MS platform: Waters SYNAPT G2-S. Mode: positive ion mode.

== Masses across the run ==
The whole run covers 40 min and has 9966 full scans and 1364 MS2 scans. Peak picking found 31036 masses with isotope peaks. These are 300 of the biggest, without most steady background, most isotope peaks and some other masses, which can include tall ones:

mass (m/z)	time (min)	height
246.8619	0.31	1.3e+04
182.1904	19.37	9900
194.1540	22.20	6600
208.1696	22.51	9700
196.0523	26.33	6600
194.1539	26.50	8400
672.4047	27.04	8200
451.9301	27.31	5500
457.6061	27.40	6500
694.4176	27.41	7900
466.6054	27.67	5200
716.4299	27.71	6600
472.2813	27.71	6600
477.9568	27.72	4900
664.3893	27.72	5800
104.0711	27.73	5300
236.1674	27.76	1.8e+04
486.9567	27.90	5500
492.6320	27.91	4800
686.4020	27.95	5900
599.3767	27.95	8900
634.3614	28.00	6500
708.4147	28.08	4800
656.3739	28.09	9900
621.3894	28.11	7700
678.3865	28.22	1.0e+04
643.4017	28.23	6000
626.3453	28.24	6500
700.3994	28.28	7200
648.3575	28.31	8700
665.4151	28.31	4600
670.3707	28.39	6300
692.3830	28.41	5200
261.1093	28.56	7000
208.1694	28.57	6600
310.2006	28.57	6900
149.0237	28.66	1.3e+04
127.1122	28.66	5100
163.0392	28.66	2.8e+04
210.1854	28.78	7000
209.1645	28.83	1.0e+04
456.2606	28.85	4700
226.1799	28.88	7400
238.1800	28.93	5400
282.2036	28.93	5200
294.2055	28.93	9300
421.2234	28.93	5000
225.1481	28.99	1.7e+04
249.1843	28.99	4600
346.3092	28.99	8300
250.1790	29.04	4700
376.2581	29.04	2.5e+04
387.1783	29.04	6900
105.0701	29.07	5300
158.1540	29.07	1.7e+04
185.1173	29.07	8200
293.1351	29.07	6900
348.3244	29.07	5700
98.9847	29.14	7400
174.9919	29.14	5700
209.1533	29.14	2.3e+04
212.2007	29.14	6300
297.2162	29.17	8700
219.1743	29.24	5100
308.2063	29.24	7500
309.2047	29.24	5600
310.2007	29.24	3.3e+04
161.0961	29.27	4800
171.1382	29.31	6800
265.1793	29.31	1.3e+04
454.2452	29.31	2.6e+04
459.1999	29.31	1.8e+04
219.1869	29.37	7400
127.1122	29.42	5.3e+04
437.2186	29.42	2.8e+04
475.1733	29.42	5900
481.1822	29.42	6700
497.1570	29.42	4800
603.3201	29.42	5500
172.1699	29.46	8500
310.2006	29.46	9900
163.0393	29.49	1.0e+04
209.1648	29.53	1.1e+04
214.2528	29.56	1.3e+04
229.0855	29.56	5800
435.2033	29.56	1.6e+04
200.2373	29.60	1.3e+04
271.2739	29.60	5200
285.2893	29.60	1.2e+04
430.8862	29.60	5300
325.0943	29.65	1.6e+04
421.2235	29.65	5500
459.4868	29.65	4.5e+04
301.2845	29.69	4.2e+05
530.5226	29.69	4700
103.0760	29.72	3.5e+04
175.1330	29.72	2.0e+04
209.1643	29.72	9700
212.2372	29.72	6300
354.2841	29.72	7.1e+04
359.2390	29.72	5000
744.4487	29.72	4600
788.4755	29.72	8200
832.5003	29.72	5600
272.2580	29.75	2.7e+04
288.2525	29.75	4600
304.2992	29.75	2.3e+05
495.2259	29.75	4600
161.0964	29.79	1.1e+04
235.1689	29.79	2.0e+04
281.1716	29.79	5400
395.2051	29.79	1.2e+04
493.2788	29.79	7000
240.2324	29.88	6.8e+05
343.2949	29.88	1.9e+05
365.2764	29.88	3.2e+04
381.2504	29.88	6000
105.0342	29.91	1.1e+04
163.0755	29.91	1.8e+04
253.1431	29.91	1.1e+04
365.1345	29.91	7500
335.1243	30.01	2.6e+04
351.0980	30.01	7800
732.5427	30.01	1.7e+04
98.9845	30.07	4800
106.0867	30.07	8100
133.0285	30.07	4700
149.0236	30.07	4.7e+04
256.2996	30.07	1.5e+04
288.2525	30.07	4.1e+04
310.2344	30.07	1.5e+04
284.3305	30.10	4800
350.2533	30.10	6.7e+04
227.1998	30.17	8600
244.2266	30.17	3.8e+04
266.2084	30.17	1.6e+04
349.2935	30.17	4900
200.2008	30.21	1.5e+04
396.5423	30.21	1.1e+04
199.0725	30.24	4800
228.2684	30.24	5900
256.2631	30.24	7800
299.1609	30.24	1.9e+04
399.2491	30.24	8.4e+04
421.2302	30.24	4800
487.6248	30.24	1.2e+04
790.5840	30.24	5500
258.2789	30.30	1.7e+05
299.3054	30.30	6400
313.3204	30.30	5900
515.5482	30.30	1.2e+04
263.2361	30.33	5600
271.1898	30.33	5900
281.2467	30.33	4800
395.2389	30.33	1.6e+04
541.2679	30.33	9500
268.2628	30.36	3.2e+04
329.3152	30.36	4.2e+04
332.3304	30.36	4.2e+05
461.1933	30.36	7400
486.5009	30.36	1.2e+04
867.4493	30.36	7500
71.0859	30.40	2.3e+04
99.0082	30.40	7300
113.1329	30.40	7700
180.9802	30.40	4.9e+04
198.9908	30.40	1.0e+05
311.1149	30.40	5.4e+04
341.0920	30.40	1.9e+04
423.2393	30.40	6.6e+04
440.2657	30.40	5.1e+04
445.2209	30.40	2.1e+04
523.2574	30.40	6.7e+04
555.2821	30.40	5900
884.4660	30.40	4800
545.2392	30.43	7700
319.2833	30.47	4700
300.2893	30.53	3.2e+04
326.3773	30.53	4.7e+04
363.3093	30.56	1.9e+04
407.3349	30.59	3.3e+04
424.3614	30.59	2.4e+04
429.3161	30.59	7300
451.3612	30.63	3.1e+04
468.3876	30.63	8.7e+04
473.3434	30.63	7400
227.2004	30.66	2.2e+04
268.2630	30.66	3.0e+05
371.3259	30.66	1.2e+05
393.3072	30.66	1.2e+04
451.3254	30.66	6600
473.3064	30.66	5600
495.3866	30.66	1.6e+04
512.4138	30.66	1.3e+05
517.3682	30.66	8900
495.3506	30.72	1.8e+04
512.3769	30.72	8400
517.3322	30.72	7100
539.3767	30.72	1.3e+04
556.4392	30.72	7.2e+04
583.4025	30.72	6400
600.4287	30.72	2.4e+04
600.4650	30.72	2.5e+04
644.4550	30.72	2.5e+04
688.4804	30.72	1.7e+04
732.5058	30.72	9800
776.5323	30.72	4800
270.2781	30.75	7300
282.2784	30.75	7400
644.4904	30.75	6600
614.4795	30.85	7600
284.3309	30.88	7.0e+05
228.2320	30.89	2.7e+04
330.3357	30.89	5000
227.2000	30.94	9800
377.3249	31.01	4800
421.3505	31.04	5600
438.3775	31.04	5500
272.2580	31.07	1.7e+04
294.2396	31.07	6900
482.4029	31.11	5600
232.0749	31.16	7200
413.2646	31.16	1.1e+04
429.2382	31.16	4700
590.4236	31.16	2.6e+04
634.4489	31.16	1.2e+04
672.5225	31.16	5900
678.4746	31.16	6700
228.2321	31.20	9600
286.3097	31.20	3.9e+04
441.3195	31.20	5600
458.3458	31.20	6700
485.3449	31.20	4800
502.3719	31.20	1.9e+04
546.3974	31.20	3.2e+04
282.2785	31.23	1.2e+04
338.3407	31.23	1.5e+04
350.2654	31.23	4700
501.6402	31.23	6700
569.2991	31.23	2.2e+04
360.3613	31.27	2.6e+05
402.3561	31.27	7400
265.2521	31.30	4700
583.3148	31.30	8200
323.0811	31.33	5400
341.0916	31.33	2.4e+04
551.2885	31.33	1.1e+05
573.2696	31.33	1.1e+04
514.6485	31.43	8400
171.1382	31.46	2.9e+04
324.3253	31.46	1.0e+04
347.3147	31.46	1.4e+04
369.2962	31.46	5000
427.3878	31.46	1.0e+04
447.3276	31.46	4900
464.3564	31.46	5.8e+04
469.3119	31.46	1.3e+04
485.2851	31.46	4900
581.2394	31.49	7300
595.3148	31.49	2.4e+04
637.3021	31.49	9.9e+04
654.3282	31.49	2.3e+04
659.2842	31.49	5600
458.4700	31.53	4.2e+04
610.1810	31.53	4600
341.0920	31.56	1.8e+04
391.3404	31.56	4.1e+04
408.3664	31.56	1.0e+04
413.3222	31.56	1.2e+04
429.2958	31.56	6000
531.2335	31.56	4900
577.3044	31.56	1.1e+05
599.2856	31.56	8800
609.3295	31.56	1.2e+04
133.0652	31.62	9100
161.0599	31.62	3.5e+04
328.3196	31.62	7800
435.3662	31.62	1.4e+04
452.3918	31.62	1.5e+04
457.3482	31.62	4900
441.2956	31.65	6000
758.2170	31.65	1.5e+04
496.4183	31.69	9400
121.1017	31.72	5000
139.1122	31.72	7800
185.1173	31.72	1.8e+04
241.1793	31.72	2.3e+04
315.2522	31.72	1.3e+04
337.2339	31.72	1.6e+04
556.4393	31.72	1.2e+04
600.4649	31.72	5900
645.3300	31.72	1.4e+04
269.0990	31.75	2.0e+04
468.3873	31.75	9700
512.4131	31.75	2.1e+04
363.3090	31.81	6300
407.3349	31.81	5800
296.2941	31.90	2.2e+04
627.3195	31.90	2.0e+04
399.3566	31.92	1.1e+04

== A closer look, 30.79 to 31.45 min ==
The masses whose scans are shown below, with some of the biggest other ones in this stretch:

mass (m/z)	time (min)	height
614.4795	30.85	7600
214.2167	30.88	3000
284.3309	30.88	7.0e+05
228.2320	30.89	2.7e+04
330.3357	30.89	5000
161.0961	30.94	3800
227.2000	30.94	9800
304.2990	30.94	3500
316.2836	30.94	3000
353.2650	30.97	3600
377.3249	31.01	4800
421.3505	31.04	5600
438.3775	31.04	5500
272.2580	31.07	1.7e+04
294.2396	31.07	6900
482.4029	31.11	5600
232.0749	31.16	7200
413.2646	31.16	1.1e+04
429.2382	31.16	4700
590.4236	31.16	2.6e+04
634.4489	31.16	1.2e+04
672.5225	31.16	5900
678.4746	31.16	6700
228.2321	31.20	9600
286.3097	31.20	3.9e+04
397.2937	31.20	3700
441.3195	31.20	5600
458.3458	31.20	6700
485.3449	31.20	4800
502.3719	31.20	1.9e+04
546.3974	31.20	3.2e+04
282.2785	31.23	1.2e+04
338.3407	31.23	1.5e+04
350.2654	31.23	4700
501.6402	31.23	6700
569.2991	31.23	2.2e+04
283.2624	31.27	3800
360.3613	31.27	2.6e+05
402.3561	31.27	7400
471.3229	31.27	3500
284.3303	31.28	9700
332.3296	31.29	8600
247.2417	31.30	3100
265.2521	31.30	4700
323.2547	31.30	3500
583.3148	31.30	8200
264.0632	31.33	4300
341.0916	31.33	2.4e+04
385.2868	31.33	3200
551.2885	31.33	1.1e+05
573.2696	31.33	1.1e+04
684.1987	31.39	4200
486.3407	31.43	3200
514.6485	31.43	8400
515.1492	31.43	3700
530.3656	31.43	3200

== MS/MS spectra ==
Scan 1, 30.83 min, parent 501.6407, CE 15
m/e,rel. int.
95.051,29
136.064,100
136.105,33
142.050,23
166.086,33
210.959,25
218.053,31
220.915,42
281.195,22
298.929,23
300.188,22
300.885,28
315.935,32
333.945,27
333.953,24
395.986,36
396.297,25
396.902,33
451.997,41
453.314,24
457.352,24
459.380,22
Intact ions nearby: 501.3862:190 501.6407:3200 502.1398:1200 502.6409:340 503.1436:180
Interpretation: Fragments with one fitting formula: 95.051 C6H7O+. No confident formula. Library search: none.

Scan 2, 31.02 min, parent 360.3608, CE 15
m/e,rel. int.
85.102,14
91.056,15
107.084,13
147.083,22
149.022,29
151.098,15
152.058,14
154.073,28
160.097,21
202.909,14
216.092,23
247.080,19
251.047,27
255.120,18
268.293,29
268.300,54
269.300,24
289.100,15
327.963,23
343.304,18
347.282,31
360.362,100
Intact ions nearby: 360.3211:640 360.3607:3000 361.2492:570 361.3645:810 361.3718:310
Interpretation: Tentative composition C25H46N+. A better scan would help confirm this. Some main peaks are unassigned, so the spectrum may be mixed.

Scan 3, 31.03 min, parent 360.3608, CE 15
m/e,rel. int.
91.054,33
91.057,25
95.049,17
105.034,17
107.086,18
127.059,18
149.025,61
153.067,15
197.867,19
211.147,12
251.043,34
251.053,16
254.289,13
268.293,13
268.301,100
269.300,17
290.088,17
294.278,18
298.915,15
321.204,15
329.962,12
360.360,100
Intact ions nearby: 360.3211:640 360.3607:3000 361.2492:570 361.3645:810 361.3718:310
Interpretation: Tentative composition C25H46N+. A better scan would help confirm this.

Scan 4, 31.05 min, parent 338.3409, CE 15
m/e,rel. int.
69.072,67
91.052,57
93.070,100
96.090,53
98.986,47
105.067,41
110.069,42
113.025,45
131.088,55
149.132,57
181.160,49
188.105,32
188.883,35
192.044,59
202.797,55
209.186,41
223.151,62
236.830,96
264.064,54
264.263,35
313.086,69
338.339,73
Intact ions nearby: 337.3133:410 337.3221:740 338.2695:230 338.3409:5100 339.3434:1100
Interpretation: Fragments with one fitting formula: 93.070 C7H9+. No confident formula. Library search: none.

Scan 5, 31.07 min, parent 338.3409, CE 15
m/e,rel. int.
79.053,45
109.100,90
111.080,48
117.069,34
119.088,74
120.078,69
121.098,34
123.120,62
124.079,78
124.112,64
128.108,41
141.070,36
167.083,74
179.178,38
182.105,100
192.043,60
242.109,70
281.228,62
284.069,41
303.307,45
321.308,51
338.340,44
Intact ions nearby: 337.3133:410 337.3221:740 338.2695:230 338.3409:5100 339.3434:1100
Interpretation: Tentative composition C22H44NO+. The call may need more than this one scan. Some main peaks are unassigned, so the spectrum may be mixed.

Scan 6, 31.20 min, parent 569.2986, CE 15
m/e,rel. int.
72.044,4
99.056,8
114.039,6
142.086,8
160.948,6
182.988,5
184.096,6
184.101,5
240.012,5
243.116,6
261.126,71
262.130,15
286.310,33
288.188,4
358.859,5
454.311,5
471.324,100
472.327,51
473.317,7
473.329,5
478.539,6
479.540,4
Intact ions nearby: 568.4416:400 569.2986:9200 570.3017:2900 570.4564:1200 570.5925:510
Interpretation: Mass differences fit H3PO4 to 471.324. [M+H]+ of C25H49N2O8PS; a weak lead is tetradecanoyl-4'-phosphopantetheine, CCCCCCCCCCCCCC(=O)SCCNC(=O)CCNC(=O)C(O)C(C)(C)COP(=O)(O)O or something close to it.

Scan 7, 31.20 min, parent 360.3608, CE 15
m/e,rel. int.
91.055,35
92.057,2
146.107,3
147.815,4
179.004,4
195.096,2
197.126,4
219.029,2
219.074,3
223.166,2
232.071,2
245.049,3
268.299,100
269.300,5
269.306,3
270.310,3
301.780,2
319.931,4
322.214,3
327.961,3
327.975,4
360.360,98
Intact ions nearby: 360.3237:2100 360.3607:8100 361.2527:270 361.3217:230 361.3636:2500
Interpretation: [M]+ of C25H46N; a weak lead is Cetalkonium, CCCCCCCCCCCCCCCC[N+](C)(C)Cc1ccccc1 or something close to it. Likely class: Benzene and substituted derivatives. A better scan would help confirm this.

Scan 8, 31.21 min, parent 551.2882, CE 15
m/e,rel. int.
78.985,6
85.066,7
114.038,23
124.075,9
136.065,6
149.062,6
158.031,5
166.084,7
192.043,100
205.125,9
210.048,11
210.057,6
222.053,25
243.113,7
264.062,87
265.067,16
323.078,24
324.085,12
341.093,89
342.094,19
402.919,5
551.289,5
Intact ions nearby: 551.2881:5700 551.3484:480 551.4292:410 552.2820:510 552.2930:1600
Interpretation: Tentative composition C25H48N2O7PS+. Another ion of the same compound would help confirm this.

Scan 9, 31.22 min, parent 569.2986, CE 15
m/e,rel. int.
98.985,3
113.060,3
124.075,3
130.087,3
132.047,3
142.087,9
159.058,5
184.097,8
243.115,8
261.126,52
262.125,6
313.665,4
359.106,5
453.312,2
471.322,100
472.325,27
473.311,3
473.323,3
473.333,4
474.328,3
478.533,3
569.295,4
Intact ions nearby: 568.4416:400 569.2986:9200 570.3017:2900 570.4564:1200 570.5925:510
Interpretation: Mass differences fit H3PO4 to 471.322. [M+H]+ of C25H49N2O8PS; a weak lead is tetradecanoyl-4'-phosphopantetheine, CCCCCCCCCCCCCC(=O)SCCNC(=O)CCNC(=O)C(O)C(C)(C)COP(=O)(O)O or something close to it.

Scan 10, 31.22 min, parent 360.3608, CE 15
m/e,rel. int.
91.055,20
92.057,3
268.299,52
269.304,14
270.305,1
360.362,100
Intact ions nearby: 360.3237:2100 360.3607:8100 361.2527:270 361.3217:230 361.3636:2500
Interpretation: Cetalkonium, CCCCCCCCCCCCCCCC[N+](C)(C)Cc1ccccc1 or a close isomer (C25H46N, [M]+). Likely class: Benzene and substituted derivatives.

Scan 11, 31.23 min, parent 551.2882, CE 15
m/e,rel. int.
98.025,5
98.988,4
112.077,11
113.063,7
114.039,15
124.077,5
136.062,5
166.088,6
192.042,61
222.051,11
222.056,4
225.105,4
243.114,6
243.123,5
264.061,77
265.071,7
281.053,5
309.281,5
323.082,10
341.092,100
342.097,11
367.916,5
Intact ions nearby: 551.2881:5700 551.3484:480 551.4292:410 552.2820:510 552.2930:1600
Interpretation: Tentative composition C25H48N2O7PS+. Another ion of the same compound would help confirm this.

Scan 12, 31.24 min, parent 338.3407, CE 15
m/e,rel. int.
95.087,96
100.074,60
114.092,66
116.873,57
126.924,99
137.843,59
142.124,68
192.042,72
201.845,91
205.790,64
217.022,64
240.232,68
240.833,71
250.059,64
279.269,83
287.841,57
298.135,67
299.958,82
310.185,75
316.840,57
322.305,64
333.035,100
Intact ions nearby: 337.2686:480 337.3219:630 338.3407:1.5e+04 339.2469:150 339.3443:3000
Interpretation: Mass differences fit C3H9N to 279.269. Tentative composition C22H44NO+. The call may need more than this one scan. Some main peaks are unassigned, so the spectrum may be mixed.

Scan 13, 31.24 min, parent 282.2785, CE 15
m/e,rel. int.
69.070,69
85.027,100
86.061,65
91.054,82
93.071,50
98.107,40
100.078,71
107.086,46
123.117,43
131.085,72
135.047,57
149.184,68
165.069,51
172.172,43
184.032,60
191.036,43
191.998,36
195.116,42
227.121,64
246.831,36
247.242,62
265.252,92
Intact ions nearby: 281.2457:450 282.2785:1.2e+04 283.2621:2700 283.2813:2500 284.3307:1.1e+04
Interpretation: Mass differences fit NH3 to 265.252, H2O + NH3 to 247.242. Fragments with one fitting formula: 123.117 C9H15+, 86.061 C4H8NO+, 69.070 C5H9+. No confident formula. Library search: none.

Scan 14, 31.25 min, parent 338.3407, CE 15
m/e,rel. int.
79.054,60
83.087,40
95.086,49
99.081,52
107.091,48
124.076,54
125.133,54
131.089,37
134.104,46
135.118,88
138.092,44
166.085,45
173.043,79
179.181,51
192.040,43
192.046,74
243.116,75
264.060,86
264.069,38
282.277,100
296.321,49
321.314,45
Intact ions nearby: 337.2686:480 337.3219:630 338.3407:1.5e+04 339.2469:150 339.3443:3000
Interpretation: Mass differences fit NH3 to 321.314, C4H8 to 282.277. Tentative composition C22H44NO+. Some main peaks are unassigned, so the spectrum may be mixed.

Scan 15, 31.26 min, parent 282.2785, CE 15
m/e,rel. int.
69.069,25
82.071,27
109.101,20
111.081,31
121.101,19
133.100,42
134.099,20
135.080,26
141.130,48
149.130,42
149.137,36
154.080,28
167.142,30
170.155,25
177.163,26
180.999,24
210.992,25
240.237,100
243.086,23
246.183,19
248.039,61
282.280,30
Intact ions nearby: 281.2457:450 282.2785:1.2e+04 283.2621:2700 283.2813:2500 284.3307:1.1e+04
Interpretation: Elutes with scan 14, whose fragments include this mass, so it may be a piece broken off in the ion source. Going by this scan only: Tentative composition C18H36NO+. Some main peaks are unassigned, so the spectrum may be mixed.

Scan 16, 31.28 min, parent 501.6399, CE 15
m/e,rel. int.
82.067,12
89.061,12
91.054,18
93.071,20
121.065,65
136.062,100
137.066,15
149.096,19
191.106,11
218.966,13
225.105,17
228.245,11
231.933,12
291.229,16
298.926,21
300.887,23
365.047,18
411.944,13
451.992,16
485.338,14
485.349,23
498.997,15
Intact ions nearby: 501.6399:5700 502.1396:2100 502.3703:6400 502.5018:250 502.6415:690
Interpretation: Fragments with one fitting formula: 93.071 C7H9+, 89.061 C4H9O2+, 82.067 C5H8N+. No confident formula. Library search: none.

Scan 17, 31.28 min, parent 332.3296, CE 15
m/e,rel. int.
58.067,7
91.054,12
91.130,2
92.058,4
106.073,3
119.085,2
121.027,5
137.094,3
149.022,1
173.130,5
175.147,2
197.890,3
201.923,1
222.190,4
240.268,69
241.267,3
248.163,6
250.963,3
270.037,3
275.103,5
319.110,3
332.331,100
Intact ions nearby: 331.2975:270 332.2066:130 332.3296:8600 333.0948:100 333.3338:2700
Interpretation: [M]+ of C23H42N; a weak lead is Benzyl-dimethyl-tetradecylammonium, CCCCCCCCCCCCCC[N+](C)(C)Cc1ccccc1 or something close to it. A better scan would help confirm this.

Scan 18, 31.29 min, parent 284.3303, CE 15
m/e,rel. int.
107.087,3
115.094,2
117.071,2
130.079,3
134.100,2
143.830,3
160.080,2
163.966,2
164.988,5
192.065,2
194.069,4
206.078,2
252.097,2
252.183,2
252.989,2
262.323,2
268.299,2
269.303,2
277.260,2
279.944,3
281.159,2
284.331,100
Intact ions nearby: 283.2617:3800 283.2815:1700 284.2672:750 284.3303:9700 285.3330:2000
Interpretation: No confident formula. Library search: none.

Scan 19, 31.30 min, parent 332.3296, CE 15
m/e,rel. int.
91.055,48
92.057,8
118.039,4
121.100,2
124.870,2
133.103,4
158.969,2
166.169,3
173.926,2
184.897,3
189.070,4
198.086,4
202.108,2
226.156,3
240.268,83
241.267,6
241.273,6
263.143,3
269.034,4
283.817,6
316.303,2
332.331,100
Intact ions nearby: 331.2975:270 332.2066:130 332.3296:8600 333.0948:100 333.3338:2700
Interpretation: [M]+ of C23H42N; a weak lead is Benzyl-dimethyl-tetradecylammonium, CCCCCCCCCCCCCC[N+](C)(C)Cc1ccccc1 or something close to it. Likely class: Benzene and substituted derivatives. A better scan would help confirm this.

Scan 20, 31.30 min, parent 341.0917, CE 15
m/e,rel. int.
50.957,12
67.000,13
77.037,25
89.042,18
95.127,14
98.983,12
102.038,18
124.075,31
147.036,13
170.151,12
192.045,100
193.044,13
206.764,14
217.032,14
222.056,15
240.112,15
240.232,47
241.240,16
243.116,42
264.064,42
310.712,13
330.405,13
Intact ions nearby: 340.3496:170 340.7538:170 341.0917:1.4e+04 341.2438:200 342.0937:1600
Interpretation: Mass differences fit H3PO4 to 243.116. No confident formula. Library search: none.

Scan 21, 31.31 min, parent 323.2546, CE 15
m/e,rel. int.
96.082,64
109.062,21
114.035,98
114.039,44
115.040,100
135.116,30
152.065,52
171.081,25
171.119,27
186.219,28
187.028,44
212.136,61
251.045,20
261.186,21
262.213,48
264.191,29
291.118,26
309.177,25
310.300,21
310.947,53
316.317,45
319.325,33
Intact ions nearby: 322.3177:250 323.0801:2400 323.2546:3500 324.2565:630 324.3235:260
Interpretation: Fragments with one fitting formula: 96.082 C6H10N+. No confident formula. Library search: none. The spectrum may be mixed.

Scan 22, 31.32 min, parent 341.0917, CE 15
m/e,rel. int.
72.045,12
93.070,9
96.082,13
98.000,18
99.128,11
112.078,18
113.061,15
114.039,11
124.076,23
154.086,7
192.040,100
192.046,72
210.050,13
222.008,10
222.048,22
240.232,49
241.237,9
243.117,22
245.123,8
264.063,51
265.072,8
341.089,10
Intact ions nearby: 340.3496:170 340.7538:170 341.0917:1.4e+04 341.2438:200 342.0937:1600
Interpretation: Mass differences fit H3PO4 to 243.117. Fragments with one fitting formula: 96.082 C6H10N+, 93.070 C7H9+, 72.045 C3H6NO+. No confident formula. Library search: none.

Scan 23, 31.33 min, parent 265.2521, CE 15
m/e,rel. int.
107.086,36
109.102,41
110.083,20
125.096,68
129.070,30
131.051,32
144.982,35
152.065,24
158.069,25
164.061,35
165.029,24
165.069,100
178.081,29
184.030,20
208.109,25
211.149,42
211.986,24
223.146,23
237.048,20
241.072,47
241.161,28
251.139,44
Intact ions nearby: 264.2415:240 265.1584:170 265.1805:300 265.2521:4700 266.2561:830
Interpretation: Fragments with one fitting formula: 109.102 C8H13+, 107.086 C8H11+. No confident formula. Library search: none.

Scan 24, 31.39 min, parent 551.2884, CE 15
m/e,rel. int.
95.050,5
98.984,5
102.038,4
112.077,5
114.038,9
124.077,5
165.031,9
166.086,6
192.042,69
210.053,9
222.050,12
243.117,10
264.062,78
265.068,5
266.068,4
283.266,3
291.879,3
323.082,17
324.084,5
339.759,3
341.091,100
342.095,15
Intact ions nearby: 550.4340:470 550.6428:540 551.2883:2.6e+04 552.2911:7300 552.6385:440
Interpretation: Fragments with one fitting formula: 124.077 C7H10NO+. Candidate ion formulas, none certain: C33H40N2NaO4+, score 0.34. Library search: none.

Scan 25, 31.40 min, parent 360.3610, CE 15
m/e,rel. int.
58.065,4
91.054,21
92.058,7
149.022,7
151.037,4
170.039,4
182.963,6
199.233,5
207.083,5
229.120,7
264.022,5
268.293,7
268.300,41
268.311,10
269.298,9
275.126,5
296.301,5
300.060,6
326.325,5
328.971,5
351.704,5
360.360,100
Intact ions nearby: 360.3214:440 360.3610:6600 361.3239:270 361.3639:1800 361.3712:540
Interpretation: [M]+ of C25H46N; a weak lead is Cetalkonium, CCCCCCCCCCCCCCCC[N+](C)(C)Cc1ccccc1 or something close to it.

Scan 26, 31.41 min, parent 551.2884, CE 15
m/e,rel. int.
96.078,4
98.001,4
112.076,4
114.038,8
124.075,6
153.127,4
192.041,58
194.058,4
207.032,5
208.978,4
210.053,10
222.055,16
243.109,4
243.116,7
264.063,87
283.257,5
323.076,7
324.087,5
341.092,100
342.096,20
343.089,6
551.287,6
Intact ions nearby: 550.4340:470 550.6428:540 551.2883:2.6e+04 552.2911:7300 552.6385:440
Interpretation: Candidate ion formulas, none certain: C33H40N2NaO4+, score 0.35. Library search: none.

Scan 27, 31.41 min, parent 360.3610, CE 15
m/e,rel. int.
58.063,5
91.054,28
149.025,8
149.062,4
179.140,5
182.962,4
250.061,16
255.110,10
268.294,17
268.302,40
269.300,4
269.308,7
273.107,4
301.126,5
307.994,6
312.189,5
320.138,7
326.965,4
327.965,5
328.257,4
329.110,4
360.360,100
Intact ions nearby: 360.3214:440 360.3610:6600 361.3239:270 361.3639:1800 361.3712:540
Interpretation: [M]+ of C25H46N; a weak lead is Cetalkonium, CCCCCCCCCCCCCCCC[N+](C)(C)Cc1ccccc1 or something close to it.

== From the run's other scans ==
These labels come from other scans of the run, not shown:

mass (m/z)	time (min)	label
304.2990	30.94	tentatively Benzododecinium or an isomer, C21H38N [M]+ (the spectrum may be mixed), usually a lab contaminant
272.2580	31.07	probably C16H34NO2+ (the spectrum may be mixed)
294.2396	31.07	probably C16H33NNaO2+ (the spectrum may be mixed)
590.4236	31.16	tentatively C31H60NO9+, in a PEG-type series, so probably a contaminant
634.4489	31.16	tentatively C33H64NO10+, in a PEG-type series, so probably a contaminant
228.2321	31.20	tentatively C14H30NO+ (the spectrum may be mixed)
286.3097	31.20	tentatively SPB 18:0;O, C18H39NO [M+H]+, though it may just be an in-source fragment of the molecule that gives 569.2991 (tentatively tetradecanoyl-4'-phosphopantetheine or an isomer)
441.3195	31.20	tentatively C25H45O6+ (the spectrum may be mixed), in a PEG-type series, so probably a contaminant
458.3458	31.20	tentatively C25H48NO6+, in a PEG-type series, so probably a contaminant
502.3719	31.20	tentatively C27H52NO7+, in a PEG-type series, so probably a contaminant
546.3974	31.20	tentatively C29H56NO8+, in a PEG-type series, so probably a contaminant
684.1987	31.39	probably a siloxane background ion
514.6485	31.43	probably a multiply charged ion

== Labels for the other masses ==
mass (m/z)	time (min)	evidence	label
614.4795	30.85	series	likely a PEG-type polymer or detergent, in a series with steps of C2H4O
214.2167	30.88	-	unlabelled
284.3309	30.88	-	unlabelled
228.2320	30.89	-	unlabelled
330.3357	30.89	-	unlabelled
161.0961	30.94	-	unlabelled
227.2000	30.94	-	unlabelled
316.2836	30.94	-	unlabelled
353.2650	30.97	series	likely a PEG-type polymer or detergent, in a series with steps of C2H4O
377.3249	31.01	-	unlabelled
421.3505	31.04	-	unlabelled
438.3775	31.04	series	likely a PEG-type polymer or detergent, in a series with steps of C2H4O
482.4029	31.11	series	likely a PEG-type polymer or detergent, in a series with steps of C2H4O
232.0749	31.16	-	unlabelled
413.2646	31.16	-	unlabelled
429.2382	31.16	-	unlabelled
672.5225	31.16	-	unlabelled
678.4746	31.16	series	likely a PEG-type polymer or detergent, in a series with steps of C2H4O
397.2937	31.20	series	likely a PEG-type polymer or detergent, in a series with steps of C2H4O
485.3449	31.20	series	likely a PEG-type polymer or detergent, in a series with steps of C2H4O
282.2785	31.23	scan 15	tentatively C18H36NO+ (the spectrum may be mixed)
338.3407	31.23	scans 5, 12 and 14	tentatively C22H44NO+ (the spectrum may be mixed)
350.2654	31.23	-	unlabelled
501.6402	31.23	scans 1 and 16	unlabelled
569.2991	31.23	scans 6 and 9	tentatively tetradecanoyl-4'-phosphopantetheine or an isomer, C25H49N2O8PS [M+H]+
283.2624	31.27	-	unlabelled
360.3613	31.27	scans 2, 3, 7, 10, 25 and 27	Cetalkonium or an isomer, C25H46N [M]+, usually a lab contaminant
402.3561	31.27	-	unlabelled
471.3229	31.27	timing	probably an in-source fragment of the molecule that gives 569.2991 (tentatively tetradecanoyl-4'-phosphopantetheine or an isomer)
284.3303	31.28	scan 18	unlabelled
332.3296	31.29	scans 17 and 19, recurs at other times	tentatively Benzyl-dimethyl-tetradecylammonium or an isomer, C23H42N [M]+, usually a lab contaminant (perhaps background, or a peak's tail)
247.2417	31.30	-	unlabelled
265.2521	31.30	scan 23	unlabelled
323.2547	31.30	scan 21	unlabelled
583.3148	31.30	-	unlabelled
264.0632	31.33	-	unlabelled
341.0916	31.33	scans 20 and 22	unlabelled
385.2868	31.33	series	likely a PEG-type polymer or detergent, in a series with steps of C2H4O
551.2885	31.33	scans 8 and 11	tentatively C25H48N2O7PS+
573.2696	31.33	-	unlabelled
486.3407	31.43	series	likely a PEG-type polymer or detergent, in a series with steps of C2H4O
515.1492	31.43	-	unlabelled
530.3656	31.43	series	likely a PEG-type polymer or detergent, in a series with steps of C2H4O

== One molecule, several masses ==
- At 31.23 min, 2 masses probably come from one molecule, tentatively tetradecanoyl-4'-phosphopantetheine or an isomer (C25H49N2O8PS): 569.2991 [M+H]+ and 471.3229 fragment.